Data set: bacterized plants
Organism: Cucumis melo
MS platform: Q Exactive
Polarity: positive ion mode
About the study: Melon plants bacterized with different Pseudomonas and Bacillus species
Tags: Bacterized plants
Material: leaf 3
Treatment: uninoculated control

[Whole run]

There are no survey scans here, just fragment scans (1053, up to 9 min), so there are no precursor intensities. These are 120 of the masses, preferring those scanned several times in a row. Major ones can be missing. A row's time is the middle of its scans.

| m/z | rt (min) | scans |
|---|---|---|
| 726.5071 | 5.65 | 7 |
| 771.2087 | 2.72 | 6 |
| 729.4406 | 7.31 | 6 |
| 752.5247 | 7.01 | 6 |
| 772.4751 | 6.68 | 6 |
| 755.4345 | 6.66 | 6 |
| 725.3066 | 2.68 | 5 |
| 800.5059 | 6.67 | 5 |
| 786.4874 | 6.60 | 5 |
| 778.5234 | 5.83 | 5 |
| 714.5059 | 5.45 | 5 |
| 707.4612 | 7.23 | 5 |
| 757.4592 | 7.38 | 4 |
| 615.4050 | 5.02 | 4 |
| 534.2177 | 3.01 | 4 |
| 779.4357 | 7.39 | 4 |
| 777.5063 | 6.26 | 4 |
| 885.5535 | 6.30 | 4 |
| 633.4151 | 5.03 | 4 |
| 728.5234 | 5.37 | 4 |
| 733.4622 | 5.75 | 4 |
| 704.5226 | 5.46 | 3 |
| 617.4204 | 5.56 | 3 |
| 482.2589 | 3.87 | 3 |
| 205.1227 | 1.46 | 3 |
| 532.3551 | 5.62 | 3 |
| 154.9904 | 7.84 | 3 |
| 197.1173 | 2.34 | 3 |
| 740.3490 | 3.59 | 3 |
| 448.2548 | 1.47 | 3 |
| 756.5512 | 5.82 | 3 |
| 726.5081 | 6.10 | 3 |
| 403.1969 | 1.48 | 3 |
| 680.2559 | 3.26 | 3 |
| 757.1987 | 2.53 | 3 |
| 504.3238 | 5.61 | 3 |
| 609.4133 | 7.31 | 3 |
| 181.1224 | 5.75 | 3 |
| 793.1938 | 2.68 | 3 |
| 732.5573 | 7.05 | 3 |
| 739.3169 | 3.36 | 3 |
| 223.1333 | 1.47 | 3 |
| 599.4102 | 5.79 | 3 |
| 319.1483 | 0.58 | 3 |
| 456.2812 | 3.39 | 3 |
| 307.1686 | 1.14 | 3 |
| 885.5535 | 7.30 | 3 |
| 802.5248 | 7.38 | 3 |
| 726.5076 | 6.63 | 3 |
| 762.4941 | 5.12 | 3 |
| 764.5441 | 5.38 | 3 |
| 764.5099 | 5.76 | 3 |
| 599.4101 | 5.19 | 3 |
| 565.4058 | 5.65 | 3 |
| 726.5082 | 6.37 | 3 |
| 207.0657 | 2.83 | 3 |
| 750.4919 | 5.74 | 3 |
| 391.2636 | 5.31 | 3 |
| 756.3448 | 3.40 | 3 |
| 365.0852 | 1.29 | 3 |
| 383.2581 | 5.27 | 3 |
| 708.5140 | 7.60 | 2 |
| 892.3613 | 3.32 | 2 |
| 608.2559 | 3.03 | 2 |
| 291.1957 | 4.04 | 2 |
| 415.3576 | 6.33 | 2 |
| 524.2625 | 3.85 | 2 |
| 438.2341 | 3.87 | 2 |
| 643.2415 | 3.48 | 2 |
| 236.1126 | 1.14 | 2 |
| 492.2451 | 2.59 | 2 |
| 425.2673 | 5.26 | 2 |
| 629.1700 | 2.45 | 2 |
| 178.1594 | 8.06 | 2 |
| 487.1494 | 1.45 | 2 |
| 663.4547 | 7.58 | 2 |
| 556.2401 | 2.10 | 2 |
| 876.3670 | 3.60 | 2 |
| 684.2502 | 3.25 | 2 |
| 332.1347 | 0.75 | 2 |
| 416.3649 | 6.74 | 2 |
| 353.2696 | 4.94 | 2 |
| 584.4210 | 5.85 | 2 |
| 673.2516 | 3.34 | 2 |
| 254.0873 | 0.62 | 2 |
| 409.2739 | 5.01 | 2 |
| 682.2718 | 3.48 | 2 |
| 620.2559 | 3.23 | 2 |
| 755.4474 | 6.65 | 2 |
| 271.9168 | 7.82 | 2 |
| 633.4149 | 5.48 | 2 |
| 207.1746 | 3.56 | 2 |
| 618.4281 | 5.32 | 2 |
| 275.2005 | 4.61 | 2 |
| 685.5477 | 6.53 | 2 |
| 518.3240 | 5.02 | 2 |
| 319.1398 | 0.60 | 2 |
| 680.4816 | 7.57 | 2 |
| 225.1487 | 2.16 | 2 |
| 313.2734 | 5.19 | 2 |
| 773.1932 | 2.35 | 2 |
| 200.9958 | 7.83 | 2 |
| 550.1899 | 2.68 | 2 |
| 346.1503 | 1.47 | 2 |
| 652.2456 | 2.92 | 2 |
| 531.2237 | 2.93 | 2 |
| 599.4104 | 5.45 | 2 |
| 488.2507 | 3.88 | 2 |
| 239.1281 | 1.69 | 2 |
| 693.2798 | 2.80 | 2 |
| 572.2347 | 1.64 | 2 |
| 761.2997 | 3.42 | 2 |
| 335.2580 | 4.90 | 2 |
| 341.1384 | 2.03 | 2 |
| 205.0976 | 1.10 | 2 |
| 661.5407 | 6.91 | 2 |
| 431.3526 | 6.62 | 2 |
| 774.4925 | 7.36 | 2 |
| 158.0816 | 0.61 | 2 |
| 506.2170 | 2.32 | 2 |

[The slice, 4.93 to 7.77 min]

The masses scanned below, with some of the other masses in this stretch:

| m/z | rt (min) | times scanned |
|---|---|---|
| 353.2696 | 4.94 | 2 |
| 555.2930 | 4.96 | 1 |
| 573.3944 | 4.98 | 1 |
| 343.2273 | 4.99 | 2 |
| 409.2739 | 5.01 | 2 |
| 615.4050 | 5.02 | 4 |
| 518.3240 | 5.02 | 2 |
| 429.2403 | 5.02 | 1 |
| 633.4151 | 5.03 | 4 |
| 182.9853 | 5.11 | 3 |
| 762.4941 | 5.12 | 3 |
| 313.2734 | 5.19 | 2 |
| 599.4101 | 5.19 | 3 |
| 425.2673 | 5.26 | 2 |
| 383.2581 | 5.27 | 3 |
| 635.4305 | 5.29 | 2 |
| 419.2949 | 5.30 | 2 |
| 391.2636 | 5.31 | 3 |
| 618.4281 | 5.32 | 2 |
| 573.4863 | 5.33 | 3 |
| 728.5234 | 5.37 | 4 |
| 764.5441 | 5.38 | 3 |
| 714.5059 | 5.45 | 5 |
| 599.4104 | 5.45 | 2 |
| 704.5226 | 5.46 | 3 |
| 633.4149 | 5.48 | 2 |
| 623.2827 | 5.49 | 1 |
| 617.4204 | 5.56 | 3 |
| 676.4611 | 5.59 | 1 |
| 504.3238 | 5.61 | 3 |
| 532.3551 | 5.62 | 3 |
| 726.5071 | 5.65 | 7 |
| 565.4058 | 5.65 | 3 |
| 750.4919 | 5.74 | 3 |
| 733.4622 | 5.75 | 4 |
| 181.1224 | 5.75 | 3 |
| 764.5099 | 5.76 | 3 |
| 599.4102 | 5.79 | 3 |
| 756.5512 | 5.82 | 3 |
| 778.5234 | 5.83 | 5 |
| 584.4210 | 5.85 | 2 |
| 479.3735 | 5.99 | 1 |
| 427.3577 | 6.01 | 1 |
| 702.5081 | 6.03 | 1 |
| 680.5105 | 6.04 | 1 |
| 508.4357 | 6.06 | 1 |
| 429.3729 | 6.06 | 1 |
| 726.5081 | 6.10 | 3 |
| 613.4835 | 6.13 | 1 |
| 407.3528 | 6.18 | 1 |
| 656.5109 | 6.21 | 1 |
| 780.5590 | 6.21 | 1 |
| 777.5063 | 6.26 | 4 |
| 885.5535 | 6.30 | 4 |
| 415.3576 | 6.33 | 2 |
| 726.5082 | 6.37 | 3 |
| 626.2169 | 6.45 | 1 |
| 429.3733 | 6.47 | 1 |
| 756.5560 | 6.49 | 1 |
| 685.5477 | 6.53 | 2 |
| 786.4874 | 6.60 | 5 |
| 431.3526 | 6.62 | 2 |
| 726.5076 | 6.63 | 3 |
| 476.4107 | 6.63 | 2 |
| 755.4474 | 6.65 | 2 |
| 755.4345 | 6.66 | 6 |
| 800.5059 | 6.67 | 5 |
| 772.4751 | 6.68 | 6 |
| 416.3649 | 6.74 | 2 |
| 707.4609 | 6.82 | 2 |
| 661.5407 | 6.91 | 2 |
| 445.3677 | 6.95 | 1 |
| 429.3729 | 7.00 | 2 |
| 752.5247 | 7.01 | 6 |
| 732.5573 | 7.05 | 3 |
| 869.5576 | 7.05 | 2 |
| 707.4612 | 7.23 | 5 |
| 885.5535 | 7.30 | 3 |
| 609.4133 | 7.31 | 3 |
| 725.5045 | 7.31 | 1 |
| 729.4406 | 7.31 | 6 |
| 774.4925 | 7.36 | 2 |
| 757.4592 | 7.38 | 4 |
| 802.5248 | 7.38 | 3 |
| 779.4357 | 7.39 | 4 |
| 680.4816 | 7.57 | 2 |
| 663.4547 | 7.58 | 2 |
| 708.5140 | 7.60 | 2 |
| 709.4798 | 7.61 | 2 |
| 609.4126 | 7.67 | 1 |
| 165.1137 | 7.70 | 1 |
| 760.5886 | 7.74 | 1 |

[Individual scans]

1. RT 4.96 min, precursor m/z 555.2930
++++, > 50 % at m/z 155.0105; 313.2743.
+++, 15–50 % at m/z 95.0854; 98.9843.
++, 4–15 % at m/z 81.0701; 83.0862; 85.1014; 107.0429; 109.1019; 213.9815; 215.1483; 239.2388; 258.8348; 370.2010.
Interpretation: Likely the lipid LPI 16:0 (C25H49O12P, [M+H-H2O]+). (p = 0.80).
Assigned peaks:
m/z 81.0701 C6H9+
m/z 83.0862 C6H11+
m/z 85.1014 C6H13+
m/z 95.0854 C7H11+
m/z 98.9843 H4O4P+
m/z 109.1019 C8H13+
m/z 155.0105 C3H8O5P+
m/z 313.2743 C19H37O3+

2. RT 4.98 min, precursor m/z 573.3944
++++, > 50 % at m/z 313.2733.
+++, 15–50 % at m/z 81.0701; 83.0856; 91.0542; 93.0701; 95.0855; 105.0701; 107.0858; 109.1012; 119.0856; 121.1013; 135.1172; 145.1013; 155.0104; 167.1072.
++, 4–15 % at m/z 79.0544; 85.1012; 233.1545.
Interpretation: Best ion formula, uncertain: C38H53O4+. Another ion of the same compound would help confirm this. (p = 0.51).
Assigned peaks:
m/z 79.0544 C6H7+
m/z 81.0701 C6H9+
m/z 83.0856 C6H11+
m/z 85.1012 C6H13+
m/z 91.0542 C7H7+
m/z 93.0701 C7H9+
m/z 95.0855 C7H11+
m/z 105.0701 C8H9+
m/z 107.0858 C8H11+
m/z 109.1012 C8H13+
m/z 119.0856 C9H11+
m/z 121.1013 C9H13+
m/z 135.1172 C10H15+
m/z 145.1013 C11H13+
m/z 167.1072 C10H15O2+
m/z 233.1545 C15H21O2+
m/z 313.2733 C19H37O3+

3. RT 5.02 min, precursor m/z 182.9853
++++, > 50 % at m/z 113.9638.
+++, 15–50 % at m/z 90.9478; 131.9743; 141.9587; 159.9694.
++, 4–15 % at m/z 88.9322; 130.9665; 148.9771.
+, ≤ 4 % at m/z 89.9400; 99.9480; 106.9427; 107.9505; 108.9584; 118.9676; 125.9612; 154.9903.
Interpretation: Likely inorganic or metal-containing ion. (p = 0.80)

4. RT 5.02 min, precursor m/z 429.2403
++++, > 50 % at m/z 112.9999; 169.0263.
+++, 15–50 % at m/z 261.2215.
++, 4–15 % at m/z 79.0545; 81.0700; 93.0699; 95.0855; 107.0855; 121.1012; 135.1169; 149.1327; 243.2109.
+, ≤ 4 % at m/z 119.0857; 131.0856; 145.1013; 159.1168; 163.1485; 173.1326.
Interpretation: Best ion formula, uncertain: C22H38O6P+. Another ion of the same compound would help confirm this. (p = 0.68).
Assigned peaks:
m/z 79.0545 C6H7+
m/z 81.0700 C6H9+
m/z 93.0699 C7H9+
m/z 95.0855 C7H11+
m/z 107.0855 C8H11+
m/z 112.9999 CH6O4P+
m/z 121.1012 C9H13+
m/z 135.1169 C10H15+
m/z 149.1327 C11H17+
m/z 169.0263 C4H10O5P+
m/z 243.2109 C18H27+
m/z 261.2215 C18H29O+

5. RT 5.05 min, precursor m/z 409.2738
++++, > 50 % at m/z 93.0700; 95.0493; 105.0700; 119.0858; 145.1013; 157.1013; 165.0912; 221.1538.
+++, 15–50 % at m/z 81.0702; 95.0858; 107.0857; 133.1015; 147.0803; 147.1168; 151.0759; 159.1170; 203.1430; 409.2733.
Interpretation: Likely formula C27H36O3 ([M+H]+, ion C27H37O3+). (p = 0.82).
Ranked candidates for C27H36O3 [M+H]+:
Apo-10'-violaxanthal, CC(C=CC=O)=CC=CC=C(C)C=CC=C(C)C=CC12OC1(C)CC(O)CC2(C)C: 0.23
CC(C=CC=O)=CC=CC=C(C)C=CC=C(C)C1C=C2C(C)(C)CC(O)CC2(C)O1 (in silico): 0.05
CC(=O)CCCC(C)(C)C(=O)C=CC(C)=CC=CC(C)=CC=CC=C(C)C=CC=O: 0.03
other: 0.69
Assigned peaks:
m/z 81.0702 C6H9+
m/z 93.0700 C7H9+
m/z 95.0493 C6H7O+
m/z 95.0858 C7H11+
m/z 105.0700 C8H9+
m/z 107.0857 C8H11+
m/z 119.0858 C9H11+
m/z 133.1015 C10H13+
m/z 145.1013 C11H13+
m/z 147.0803 C10H11O+
m/z 147.1168 C11H15+
m/z 151.0759 C9H11O2+
m/z 157.1013 C12H13+
m/z 159.1170 C12H15+
m/z 165.0912 C10H13O2+
m/z 203.1430 C14H19O+
m/z 221.1538 C14H21O2+
m/z 409.2733 C27H37O3+ precursor

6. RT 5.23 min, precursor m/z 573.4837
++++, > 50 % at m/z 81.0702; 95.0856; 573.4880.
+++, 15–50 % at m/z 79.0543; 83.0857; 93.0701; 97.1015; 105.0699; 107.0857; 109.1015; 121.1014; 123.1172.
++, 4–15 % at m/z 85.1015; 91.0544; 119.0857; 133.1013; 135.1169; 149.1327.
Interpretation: Best ion formula, uncertain: C35H66NaO4+. Another ion of the same compound would help confirm this. (p = 0.82).
Assigned peaks:
m/z 79.0543 C6H7+
m/z 81.0702 C6H9+
m/z 83.0857 C6H11+
m/z 85.1015 C6H13+
m/z 91.0544 C7H7+
m/z 93.0701 C7H9+
m/z 95.0856 C7H11+
m/z 97.1015 C7H13+
m/z 105.0699 C8H9+
m/z 107.0857 C8H11+
m/z 109.1015 C8H13+
m/z 119.0857 C9H11+
m/z 121.1014 C9H13+
m/z 123.1172 C9H15+
m/z 133.1013 C10H13+
m/z 135.1169 C10H15+
m/z 149.1327 C11H17+
m/z 573.4880 C35H66NaO4+ precursor

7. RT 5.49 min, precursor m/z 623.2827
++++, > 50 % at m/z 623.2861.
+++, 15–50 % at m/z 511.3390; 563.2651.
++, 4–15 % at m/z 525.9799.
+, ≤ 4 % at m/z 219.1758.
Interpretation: Best ion formula, uncertain: C33H44NaO10+.

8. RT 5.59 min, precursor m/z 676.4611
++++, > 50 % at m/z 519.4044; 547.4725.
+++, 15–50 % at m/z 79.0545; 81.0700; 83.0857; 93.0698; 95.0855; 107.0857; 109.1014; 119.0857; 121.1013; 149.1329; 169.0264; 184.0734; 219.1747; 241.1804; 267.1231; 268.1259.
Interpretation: Low-mass fragments fit 149.1329 C11H17+, 121.1013 C9H13+, 119.0857 C9H11+, 109.1014 C8H13+, 107.0857 C8H11+, 95.0855 C7H11+, 93.0698 C7H9+, 83.0857 C6H11+, 81.0700 C6H9+, 79.0545 C6H7+. No formula scored well. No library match.

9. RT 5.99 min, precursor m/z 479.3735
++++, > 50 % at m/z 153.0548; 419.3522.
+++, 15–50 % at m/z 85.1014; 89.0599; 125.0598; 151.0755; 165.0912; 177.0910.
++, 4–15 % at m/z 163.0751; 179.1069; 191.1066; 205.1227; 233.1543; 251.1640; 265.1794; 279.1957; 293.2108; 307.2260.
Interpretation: Likely formula C29H50O5 ([M+H]+, ion C29H51O5+). (p = 0.97).
Assigned peaks:
m/z 85.1014 C6H13+
m/z 125.0598 C7H9O2+
m/z 151.0755 C9H11O2+
m/z 153.0548 C8H9O3+
m/z 163.0751 C10H11O2+
m/z 165.0912 C10H13O2+
m/z 177.0910 C11H13O2+
m/z 179.1069 C11H15O2+
m/z 191.1066 C12H15O2+
m/z 205.1227 C13H17O2+
m/z 233.1543 C15H21O2+
m/z 251.1640 C15H23O3+
m/z 265.1794 C16H25O3+
m/z 279.1957 C17H27O3+
m/z 293.2108 C18H29O3+
m/z 307.2260 C19H31O3+
m/z 419.3522 C27H47O3+

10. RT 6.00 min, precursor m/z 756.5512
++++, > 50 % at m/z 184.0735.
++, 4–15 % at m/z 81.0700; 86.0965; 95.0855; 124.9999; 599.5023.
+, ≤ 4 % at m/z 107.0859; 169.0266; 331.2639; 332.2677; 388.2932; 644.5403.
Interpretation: Fragments are those of a phosphatidylcholine. Mass fits PC 34:3, C42H78NO8P, as [M+H]+.
Assigned peaks:
m/z 81.0700 C6H9+
m/z 86.0965 C5H12N+
m/z 95.0855 C7H11+
m/z 124.9999 C2H6O4P+
m/z 184.0735 C5H15NO4P+
m/z 599.5023 C39H67O4+

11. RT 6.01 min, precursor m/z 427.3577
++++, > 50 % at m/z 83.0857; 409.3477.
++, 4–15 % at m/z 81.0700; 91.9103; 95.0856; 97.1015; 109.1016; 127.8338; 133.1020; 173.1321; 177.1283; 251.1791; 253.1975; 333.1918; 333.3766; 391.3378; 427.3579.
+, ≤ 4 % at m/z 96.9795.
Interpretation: Composition C29H47O2+; not identified further. (p = 0.98).
Assigned peaks:
m/z 81.0700 C6H9+
m/z 83.0857 C6H11+
m/z 95.0856 C7H11+
m/z 97.1015 C7H13+
m/z 109.1016 C8H13+
m/z 133.1020 C10H13+
m/z 173.1321 C13H17+
m/z 177.1283 C12H17O+
m/z 391.3378 C29H43+
m/z 409.3477 C29H45O+
m/z 427.3579 C29H47O2+ precursor

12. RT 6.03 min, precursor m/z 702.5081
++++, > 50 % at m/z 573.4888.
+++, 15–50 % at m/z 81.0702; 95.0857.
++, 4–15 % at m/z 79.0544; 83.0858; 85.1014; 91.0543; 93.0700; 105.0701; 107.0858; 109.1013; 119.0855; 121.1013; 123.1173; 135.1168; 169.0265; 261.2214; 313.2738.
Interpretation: Composition C38H73NO8P+; not identified further. (p = 0.99).
Assigned peaks:
m/z 79.0544 C6H7+
m/z 81.0702 C6H9+
m/z 83.0858 C6H11+
m/z 85.1014 C6H13+
m/z 91.0543 C7H7+
m/z 93.0700 C7H9+
m/z 95.0857 C7H11+
m/z 105.0701 C8H9+
m/z 107.0858 C8H11+
m/z 109.1013 C8H13+
m/z 119.0855 C9H11+
m/z 121.1013 C9H13+
m/z 123.1173 C9H15+
m/z 135.1168 C10H15+
m/z 169.0265 C4H10O5P+
m/z 261.2214 C18H29O+
m/z 313.2738 C19H37O3+
m/z 573.4888 C37H65O4+

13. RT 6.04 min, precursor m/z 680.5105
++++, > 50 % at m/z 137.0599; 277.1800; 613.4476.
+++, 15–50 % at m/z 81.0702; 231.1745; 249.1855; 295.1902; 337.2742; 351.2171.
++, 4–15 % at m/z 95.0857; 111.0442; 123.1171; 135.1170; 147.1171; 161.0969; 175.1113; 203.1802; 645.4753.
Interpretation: Likely formula C39H66O8 ([M+NH4]+, ion C39H70NO8+). (p = 0.96).
Assigned peaks:
m/z 81.0702 C6H9+
m/z 95.0857 C7H11+
m/z 111.0442 C6H7O2+
m/z 123.1171 C9H15+
m/z 135.1170 C10H15+
m/z 137.0599 C8H9O2+
m/z 147.1171 C11H15+
m/z 161.0969 C11H13O+
m/z 175.1113 C12H15O+
m/z 203.1802 C15H23+
m/z 231.1745 C16H23O+
m/z 249.1855 C16H25O2+
m/z 277.1800 C17H25O3+
m/z 295.1902 C17H27O4+
m/z 337.2742 C21H37O3+
m/z 351.2171 C20H31O5+
m/z 613.4476 C38H61O6+
m/z 645.4753 C39H65O7+

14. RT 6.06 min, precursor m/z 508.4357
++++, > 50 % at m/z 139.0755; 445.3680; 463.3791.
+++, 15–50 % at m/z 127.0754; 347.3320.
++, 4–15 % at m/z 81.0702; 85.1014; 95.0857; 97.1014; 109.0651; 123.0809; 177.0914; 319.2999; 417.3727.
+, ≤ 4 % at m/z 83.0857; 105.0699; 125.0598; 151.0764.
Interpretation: Best ion formula, uncertain: C31H58NO4+. (p = 0.83).
Assigned peaks:
m/z 81.0702 C6H9+
m/z 85.1014 C6H13+
m/z 95.0857 C7H11+
m/z 97.1014 C7H13+
m/z 109.0651 C7H9O+
m/z 123.0809 C8H11O+
m/z 127.0754 C7H11O2+
m/z 139.0755 C8H11O2+
m/z 177.0914 C11H13O2+
m/z 319.2999 C22H39O+
m/z 347.3320 C24H43O+
m/z 417.3727 C28H49O2+
m/z 445.3680 C29H49O3+
m/z 463.3791 C29H51O4+

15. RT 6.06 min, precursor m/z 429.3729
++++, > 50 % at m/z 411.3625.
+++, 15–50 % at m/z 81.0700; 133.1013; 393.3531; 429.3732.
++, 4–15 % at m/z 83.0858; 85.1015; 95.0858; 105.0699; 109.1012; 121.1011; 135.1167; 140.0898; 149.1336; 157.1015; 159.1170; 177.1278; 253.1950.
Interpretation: Likely formula C29H48O2 ([M+H]+, ion C29H49O2+). (p = 0.72). Class: Steroids and steroid derivatives.
Ranked candidates for C29H48O2 [M+H]+:
6alpha-hydroxystigmast-4-en-3-one, CCC(CCC(C)C1CCC2C3CC(O)C4=CC(=O)CCC4(C)C3CCC12C)C(C)C: 0.12
CCC(CCC(C)C1CCC2C3C(=O)C=C4CC(O)CCC4(C)C3CCC12C)C(C)C: 0.08
other: 0.80
Assigned peaks:
m/z 81.0700 C6H9+
m/z 83.0858 C6H11+
m/z 85.1015 C6H13+
m/z 95.0858 C7H11+
m/z 105.0699 C8H9+
m/z 109.1012 C8H13+
m/z 121.1011 C9H13+
m/z 133.1013 C10H13+
m/z 135.1167 C10H15+
m/z 149.1336 C11H17+
m/z 157.1015 C12H13+
m/z 159.1170 C12H15+
m/z 177.1278 C12H17O+
m/z 393.3531 C29H45+
m/z 411.3625 C29H47O+
m/z 429.3732 C29H49O2+ precursor

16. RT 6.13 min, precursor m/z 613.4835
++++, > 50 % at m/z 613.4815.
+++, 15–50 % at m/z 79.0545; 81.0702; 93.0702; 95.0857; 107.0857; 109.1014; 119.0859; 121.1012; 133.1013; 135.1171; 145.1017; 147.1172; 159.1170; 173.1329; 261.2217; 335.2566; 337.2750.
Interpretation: Likely formula C39H64O5 ([M+H]+, ion C39H65O5+). (p = 0.94).
Assigned peaks:
m/z 79.0545 C6H7+
m/z 81.0702 C6H9+
m/z 93.0702 C7H9+
m/z 95.0857 C7H11+
m/z 107.0857 C8H11+
m/z 109.1014 C8H13+
m/z 119.0859 C9H11+
m/z 121.1012 C9H13+
m/z 133.1013 C10H13+
m/z 135.1171 C10H15+
m/z 145.1017 C11H13+
m/z 147.1172 C11H15+
m/z 159.1170 C12H15+
m/z 173.1329 C13H17+
m/z 261.2217 C18H29O+
m/z 337.2750 C21H37O3+
m/z 613.4815 C39H65O5+ precursor

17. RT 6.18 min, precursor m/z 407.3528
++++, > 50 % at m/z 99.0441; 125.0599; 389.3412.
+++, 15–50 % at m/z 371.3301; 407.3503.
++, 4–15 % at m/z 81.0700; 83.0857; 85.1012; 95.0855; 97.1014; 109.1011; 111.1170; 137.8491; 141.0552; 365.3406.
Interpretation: Composition C26H47O3+; not identified further. (p = 0.99).
Assigned peaks:
m/z 81.0700 C6H9+
m/z 83.0857 C6H11+
m/z 85.1012 C6H13+
m/z 95.0855 C7H11+
m/z 97.1014 C7H13+
m/z 99.0441 C5H7O2+
m/z 109.1011 C8H13+
m/z 111.1170 C8H15+
m/z 125.0599 C7H9O2+
m/z 141.0552 C7H9O3+
m/z 365.3406 C24H45O2+
m/z 371.3301 C26H43O+
m/z 389.3412 C26H45O2+
m/z 407.3503 C26H47O3+ precursor

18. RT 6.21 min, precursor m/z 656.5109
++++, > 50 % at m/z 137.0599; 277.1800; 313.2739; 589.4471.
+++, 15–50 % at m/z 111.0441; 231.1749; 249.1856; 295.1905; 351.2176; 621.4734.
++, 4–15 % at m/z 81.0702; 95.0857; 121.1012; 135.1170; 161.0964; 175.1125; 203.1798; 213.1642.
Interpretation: Likely formula C37H66O8 ([M+NH4]+, ion C37H70NO8+). (p = 0.99).
Assigned peaks:
m/z 81.0702 C6H9+
m/z 95.0857 C7H11+
m/z 111.0441 C6H7O2+
m/z 121.1012 C9H13+
m/z 135.1170 C10H15+
m/z 137.0599 C8H9O2+
m/z 161.0964 C11H13O+
m/z 175.1125 C12H15O+
m/z 203.1798 C15H23+
m/z 213.1642 C16H21+
m/z 231.1749 C16H23O+
m/z 249.1856 C16H25O2+
m/z 277.1800 C17H25O3+
m/z 295.1905 C17H27O4+
m/z 313.2739 C19H37O3+
m/z 351.2176 C20H31O5+
m/z 589.4471 C36H61O6+
m/z 621.4734 C37H65O7+

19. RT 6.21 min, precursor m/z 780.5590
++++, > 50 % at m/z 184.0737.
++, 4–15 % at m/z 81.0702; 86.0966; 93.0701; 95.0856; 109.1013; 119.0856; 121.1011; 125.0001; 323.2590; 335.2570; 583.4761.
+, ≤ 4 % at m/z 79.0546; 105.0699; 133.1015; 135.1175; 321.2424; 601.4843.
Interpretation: Fragments are those of a phosphatidylcholine. Mass fits PC 36:5, C44H78NO8P, as [M+H]+.
Assigned peaks:
m/z 81.0702 C6H9+
m/z 86.0966 C5H12N+
m/z 93.0701 C7H9+
m/z 95.0856 C7H11+
m/z 109.1013 C8H13+
m/z 119.0856 C9H11+
m/z 121.1011 C9H13+
m/z 125.0001 C2H6O4P+
m/z 184.0737 C5H15NO4P+
m/z 323.2590 C20H35O3+
m/z 335.2570 C21H35O3+

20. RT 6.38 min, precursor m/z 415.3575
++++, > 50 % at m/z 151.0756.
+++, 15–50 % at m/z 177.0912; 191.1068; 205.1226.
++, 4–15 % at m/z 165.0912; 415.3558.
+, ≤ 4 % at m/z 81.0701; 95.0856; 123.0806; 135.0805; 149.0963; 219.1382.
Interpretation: Best ion formula, uncertain: C28H47O2+. (p = 0.87).
Assigned peaks:
m/z 151.0756 C9H11O2+
m/z 165.0912 C10H13O2+
m/z 177.0912 C11H13O2+
m/z 191.1068 C12H15O2+
m/z 205.1226 C13H17O2+
m/z 415.3558 C28H47O2+ precursor

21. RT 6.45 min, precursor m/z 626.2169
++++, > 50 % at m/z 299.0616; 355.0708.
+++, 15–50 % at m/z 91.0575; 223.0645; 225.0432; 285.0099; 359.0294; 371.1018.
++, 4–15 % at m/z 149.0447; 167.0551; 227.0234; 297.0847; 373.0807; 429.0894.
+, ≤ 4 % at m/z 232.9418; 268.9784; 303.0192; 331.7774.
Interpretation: Likely siloxane background ion. (p = 0.95)

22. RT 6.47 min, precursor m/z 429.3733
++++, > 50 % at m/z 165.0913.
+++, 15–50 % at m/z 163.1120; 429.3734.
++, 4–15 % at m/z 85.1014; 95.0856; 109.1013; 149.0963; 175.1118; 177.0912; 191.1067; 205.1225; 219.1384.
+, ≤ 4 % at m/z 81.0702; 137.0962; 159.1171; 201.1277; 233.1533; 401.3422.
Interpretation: Composition C29H49O2+; not identified further. (p = 0.96). Class: Prenol lipids.
Assigned peaks:
m/z 85.1014 C6H13+
m/z 95.0856 C7H11+
m/z 109.1013 C8H13+
m/z 149.0963 C10H13O+
m/z 163.1120 C11H15O+
m/z 165.0913 C10H13O2+
m/z 175.1118 C12H15O+
m/z 177.0912 C11H13O2+
m/z 191.1067 C12H15O2+
m/z 205.1225 C13H17O2+
m/z 219.1384 C14H19O2+
m/z 429.3734 C29H49O2+ precursor

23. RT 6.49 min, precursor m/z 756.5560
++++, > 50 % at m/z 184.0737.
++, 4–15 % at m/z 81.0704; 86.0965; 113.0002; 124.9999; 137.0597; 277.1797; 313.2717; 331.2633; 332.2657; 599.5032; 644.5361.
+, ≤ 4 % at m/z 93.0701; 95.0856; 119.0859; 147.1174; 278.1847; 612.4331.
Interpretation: Fragments are those of a phosphatidylcholine. Mass fits PC 34:3, C42H78NO8P, as [M+H]+. Sum composition; the individual chains are not resolved.
Assigned peaks:
m/z 81.0704 C6H9+
m/z 86.0965 C5H12N+
m/z 113.0002 CH6O4P+
m/z 124.9999 C2H6O4P+
m/z 137.0597 C8H9O2+
m/z 184.0737 C5H15NO4P+
m/z 277.1797 C17H25O3+
m/z 331.2633 C22H35O2+
m/z 599.5032 C39H67O4+
m/z 644.5361 C37H75NO5P+

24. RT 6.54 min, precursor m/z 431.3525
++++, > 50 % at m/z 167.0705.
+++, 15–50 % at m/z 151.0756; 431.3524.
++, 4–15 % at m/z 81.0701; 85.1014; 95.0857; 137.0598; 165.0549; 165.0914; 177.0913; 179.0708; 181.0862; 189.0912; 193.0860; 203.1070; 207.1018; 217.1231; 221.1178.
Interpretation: Composition C28H47O3+; not identified further. (p = 0.99).
Assigned peaks:
m/z 81.0701 C6H9+
m/z 85.1014 C6H13+
m/z 95.0857 C7H11+
m/z 137.0598 C8H9O2+
m/z 151.0756 C9H11O2+
m/z 165.0549 C9H9O3+
m/z 165.0914 C10H13O2+
m/z 167.0705 C9H11O3+
m/z 177.0913 C11H13O2+
m/z 179.0708 C10H11O3+
m/z 181.0862 C10H13O3+
m/z 189.0912 C12H13O2+
m/z 193.0860 C11H13O3+
m/z 203.1070 C13H15O2+
m/z 207.1018 C12H15O3+
m/z 217.1231 C14H17O2+
m/z 221.1178 C13H17O3+
m/z 431.3524 C28H47O3+ precursor

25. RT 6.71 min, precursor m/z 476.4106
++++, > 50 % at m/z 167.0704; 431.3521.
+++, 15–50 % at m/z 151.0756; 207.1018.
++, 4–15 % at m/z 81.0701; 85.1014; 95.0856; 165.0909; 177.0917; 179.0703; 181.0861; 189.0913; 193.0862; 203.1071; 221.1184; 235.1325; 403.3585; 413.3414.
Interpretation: Best formula C30H53NO3 as [M+H]+; not identified further.
Assigned peaks:
m/z 81.0701 C6H9+
m/z 85.1014 C6H13+
m/z 95.0856 C7H11+
m/z 151.0756 C9H11O2+
m/z 165.0909 C10H13O2+
m/z 167.0704 C9H11O3+
m/z 177.0917 C11H13O2+
m/z 179.0703 C10H11O3+
m/z 181.0861 C10H13O3+
m/z 189.0913 C12H13O2+
m/z 193.0862 C11H13O3+
m/z 203.1071 C13H15O2+
m/z 207.1018 C12H15O3+
m/z 221.1184 C13H17O3+
m/z 235.1325 C14H19O3+
m/z 403.3585 C27H47O2+
m/z 413.3414 C28H45O2+
m/z 431.3521 C28H47O3+

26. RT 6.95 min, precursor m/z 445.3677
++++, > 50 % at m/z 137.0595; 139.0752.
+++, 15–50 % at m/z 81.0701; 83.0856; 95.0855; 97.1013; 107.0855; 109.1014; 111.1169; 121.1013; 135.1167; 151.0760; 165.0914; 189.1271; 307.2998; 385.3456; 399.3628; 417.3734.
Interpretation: Composition C29H49O3+; not identified further. (p = 0.98).
Assigned peaks:
m/z 81.0701 C6H9+
m/z 83.0856 C6H11+
m/z 95.0855 C7H11+
m/z 97.1013 C7H13+
m/z 107.0855 C8H11+
m/z 109.1014 C8H13+
m/z 111.1169 C8H15+
m/z 121.1013 C9H13+
m/z 135.1167 C10H15+
m/z 137.0595 C8H9O2+
m/z 139.0752 C8H11O2+
m/z 151.0760 C9H11O2+
m/z 165.0914 C10H13O2+
m/z 189.1271 C13H17O+
m/z 307.2998 C21H39O+
m/z 385.3456 C27H45O+
m/z 399.3628 C28H47O+
m/z 417.3734 C28H49O2+

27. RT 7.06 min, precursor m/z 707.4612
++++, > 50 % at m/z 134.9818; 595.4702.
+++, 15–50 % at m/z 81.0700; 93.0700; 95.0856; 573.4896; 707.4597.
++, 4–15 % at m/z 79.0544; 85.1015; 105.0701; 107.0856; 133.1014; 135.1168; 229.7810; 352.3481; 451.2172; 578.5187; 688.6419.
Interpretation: Likely formula C38H69O8P ([M+Na]+, ion C38H69NaO8P+). (p = 0.92).
Assigned peaks:
m/z 79.0544 C6H7+
m/z 81.0700 C6H9+
m/z 85.1015 C6H13+
m/z 93.0700 C7H9+
m/z 95.0856 C7H11+
m/z 105.0701 C8H9+
m/z 107.0856 C8H11+
m/z 133.1014 C10H13+
m/z 134.9818 CH5NaO4P+
m/z 135.1168 C10H15+
m/z 573.4896 C37H65O4+
m/z 707.4597 C38H69NaO8P+ precursor

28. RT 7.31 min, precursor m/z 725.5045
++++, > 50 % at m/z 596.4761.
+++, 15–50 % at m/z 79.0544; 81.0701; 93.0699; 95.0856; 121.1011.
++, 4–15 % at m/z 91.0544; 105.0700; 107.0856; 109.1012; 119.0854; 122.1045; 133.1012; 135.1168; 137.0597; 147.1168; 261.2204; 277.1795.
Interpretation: Low-mass fragments fit 135.1168 C10H15+, 133.1012 C10H13+, 121.1011 C9H13+, 119.0854 C9H11+, 107.0856 C8H11+, 105.0700 C8H9+, 95.0856 C7H11+, 93.0699 C7H9+, 91.0544 C7H7+, 81.0701 C6H9+, 79.0544 C6H7+. No formula scored well. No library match.

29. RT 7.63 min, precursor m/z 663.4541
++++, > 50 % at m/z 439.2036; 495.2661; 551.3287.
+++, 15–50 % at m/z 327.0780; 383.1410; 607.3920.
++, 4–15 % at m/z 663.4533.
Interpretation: Neutral formula C42H63O4P ([M+H]+); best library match Tris(2,4-di-tert-butylphenyl)phosphate, SMILES CC(C)(C)c1ccc(OP(=O)(Oc2ccc(C(C)(C)C)cc2C(C)(C)C)Oc2ccc(C(C)(C)C)cc2C(C)(C)C)c(C(C)(C)C)c1.
Assigned peaks:
m/z 383.1410 C22H24O4P+
m/z 439.2036 C26H32O4P+
m/z 495.2661 C30H40O4P+
m/z 551.3287 C34H48O4P+
m/z 607.3920 C38H56O4P+
m/z 663.4533 C42H64O4P+ precursor

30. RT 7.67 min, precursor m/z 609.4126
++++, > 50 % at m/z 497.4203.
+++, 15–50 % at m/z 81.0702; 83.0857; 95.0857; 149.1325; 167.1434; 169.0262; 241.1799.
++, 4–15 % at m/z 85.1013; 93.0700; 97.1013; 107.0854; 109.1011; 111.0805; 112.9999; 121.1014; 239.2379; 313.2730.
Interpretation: Likely formula C31H61O9P ([M+H]+, ion C31H62O9P+). (p = 0.93).
Ranked candidates for C31H61O9P [M+H]+:
CCCCCCCCCCCCCCCC(=O)OCC(COP(=O)(O)OC)OC(=O)CCCCCCCCCCO (in silico): 0.16
CCCCCCCCCCCCCCCC(=O)OC(COC(=O)CCCCCCCCCCO)COP(=O)(O)OC (in silico): 0.03
other: 0.81
Assigned peaks:
m/z 81.0702 C6H9+
m/z 83.0857 C6H11+
m/z 85.1013 C6H13+
m/z 93.0700 C7H9+
m/z 95.0857 C7H11+
m/z 97.1013 C7H13+
m/z 107.0854 C8H11+
m/z 109.1011 C8H13+
m/z 111.0805 C7H11O+
m/z 112.9999 CH6O4P+
m/z 121.1014 C9H13+
m/z 149.1325 C11H17+
m/z 167.1434 C11H19O+
m/z 169.0262 C4H10O5P+
m/z 239.2379 C16H31O+
m/z 241.1799 C14H25O3+
m/z 313.2730 C19H37O3+
m/z 497.4203 C30H57O5+

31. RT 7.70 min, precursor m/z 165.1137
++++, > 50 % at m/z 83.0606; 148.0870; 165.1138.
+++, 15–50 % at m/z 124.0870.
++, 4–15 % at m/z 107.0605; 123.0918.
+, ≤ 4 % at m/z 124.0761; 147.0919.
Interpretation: Composition C8H13N4+; not identified further. (p = 1.00).
Assigned peaks:
m/z 83.0606 C4H7N2+
m/z 107.0605 C6H7N2+
m/z 123.0918 C7H11N2+
m/z 124.0870 C6H10N3+
m/z 148.0870 C8H10N3+
m/z 165.1138 C8H13N4+ precursor

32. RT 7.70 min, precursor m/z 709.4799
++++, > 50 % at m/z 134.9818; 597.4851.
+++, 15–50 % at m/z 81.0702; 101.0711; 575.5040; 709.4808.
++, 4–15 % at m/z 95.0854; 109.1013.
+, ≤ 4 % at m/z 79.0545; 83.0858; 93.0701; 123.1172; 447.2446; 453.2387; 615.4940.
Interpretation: Likely formula C38H71O8P ([M+Na]+, ion C38H71NaO8P+). (p = 0.98).
Assigned peaks:
m/z 81.0702 C6H9+
m/z 95.0854 C7H11+
m/z 109.1013 C8H13+
m/z 134.9818 CH5NaO4P+
m/z 709.4808 C38H71NaO8P+ precursor

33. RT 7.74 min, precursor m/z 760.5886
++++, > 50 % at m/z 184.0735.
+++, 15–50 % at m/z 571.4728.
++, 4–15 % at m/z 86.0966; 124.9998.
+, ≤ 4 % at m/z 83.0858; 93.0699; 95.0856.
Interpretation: Level 3: PC 34:1 | C42H82NO8P | [M+H]+.
Assigned peaks:
m/z 86.0966 C5H12N+
m/z 124.9998 C2H6O4P+
m/z 184.0735 C5H15NO4P+

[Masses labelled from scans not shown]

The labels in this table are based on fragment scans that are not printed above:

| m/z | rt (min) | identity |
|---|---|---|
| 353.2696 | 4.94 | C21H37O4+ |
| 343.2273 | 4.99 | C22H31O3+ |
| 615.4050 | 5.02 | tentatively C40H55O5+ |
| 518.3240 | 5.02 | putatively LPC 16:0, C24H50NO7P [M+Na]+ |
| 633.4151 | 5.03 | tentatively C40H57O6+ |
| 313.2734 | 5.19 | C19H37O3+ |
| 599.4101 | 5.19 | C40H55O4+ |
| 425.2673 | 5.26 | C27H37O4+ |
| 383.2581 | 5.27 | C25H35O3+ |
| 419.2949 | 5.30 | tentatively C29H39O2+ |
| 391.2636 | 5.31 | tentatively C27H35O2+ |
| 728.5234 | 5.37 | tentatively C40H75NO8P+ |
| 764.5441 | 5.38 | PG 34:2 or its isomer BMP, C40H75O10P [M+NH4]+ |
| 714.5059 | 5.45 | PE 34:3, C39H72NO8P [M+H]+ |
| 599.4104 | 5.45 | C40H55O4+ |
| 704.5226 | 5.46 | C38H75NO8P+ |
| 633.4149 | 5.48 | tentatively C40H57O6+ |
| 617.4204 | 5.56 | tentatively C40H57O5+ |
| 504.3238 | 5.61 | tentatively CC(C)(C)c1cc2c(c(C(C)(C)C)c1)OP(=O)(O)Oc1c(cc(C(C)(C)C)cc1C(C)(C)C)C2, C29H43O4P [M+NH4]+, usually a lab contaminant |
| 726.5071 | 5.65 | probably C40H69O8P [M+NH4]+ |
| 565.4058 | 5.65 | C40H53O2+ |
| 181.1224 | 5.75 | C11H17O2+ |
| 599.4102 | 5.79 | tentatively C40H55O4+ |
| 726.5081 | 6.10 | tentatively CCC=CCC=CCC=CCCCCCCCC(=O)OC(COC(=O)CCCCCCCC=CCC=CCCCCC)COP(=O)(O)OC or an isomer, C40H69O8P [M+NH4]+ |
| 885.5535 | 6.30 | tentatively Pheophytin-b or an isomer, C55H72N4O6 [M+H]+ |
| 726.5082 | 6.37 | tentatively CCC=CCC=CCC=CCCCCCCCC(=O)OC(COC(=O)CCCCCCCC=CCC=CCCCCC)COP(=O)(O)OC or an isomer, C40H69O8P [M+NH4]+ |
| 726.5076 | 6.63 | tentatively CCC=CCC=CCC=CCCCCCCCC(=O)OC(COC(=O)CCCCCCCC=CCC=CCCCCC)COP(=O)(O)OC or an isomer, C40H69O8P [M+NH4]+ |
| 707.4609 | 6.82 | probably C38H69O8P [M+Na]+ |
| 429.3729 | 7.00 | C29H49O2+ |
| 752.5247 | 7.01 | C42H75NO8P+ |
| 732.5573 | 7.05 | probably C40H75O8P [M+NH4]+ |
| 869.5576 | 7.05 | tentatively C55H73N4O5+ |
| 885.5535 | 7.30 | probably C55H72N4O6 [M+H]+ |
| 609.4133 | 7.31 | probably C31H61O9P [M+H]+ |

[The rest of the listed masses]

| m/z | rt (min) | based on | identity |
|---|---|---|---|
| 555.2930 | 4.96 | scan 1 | likely LPI 16:0, C25H49O12P [M+H-H2O]+ |
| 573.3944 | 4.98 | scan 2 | tentatively C38H53O4+ |
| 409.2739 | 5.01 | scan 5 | probably C27H36O3 [M+H]+ |
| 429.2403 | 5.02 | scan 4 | tentatively C22H38O6P+ |
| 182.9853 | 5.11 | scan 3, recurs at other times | probably an inorganic or metal-containing ion (perhaps background, or a peak's tail) |
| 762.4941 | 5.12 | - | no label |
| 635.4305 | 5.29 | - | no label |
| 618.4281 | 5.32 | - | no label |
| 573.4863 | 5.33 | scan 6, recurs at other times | tentatively C35H66NaO4+ (perhaps background, or a peak's tail) |
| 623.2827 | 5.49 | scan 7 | tentatively C33H44NaO10+ |
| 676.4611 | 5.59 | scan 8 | no label |
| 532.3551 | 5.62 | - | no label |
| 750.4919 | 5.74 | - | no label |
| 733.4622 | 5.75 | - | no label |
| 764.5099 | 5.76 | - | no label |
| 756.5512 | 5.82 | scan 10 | PC 34:3, C42H78NO8P [M+H]+ |
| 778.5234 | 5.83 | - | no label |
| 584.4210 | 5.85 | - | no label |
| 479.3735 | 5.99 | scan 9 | probably C29H50O5 [M+H]+ |
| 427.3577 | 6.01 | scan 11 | C29H47O2+ |
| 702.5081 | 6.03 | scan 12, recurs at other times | C38H73NO8P+ (perhaps background, or a peak's tail) |
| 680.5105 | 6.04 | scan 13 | probably C39H66O8 [M+NH4]+ |
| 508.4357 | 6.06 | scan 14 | tentatively C31H58NO4+ |
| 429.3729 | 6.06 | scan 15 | probably C29H48O2 [M+H]+ |
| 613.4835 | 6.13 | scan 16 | probably C39H64O5 [M+H]+ |
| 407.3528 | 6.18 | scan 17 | C26H47O3+ |
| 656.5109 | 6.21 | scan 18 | probably C37H66O8 [M+NH4]+ |
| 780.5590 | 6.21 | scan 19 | PC 36:5, C44H78NO8P [M+H]+ |
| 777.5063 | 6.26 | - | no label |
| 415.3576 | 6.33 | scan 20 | tentatively C28H47O2+ |
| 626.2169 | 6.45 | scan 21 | probably a siloxane background ion |
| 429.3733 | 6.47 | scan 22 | C29H49O2+ |
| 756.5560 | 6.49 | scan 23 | PC 34:3, C42H78NO8P [M+H]+ |
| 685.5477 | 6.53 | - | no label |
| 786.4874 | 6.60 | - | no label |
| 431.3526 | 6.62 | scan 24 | C28H47O3+ |
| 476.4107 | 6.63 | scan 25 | probably C30H53NO3 [M+H]+ |
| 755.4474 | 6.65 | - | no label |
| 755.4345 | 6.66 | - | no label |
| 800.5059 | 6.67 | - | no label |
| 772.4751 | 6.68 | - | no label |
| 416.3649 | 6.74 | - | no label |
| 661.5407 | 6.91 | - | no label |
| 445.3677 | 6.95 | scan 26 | C29H49O3+ |
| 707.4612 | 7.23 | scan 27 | probably C38H69O8P [M+Na]+ |
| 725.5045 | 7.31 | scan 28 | no label |
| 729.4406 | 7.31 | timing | probably [M+2Na-H]+ of the molecule that gives 707.4612 (C38H69O8P) |
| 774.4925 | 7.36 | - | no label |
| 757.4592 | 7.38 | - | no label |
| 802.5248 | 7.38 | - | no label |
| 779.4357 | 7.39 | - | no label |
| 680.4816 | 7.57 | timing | probably [M+NH4]+ of the molecule that gives 663.4547 (putatively Tris(2,4-di-tert-butylphenyl)phosphate), usually a lab contaminant |
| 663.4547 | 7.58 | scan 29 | putatively Tris(2,4-di-tert-butylphenyl)phosphate, C42H63O4P [M+H]+, usually a lab contaminant |
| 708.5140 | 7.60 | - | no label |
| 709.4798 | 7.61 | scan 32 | probably C38H71O8P [M+Na]+ |
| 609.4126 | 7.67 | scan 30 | probably C31H61O9P [M+H]+ |
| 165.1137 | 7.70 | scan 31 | C8H13N4+ |
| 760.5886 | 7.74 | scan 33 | PC 34:1, C42H82NO8P [M+H]+ |

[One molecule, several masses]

- At 7.23 min, 2 masses probably come from one molecule, C38H69O8P: 707.4612 [M+Na]+ and 729.4406 [M+2Na-H]+.
- At 7.58 min, 2 masses probably come from one molecule, putatively Tris(2,4-di-tert-butylphenyl)phosphate (C42H63O4P), usually a lab contaminant: 663.4547 [M+H]+ and 680.4816 [M+NH4]+.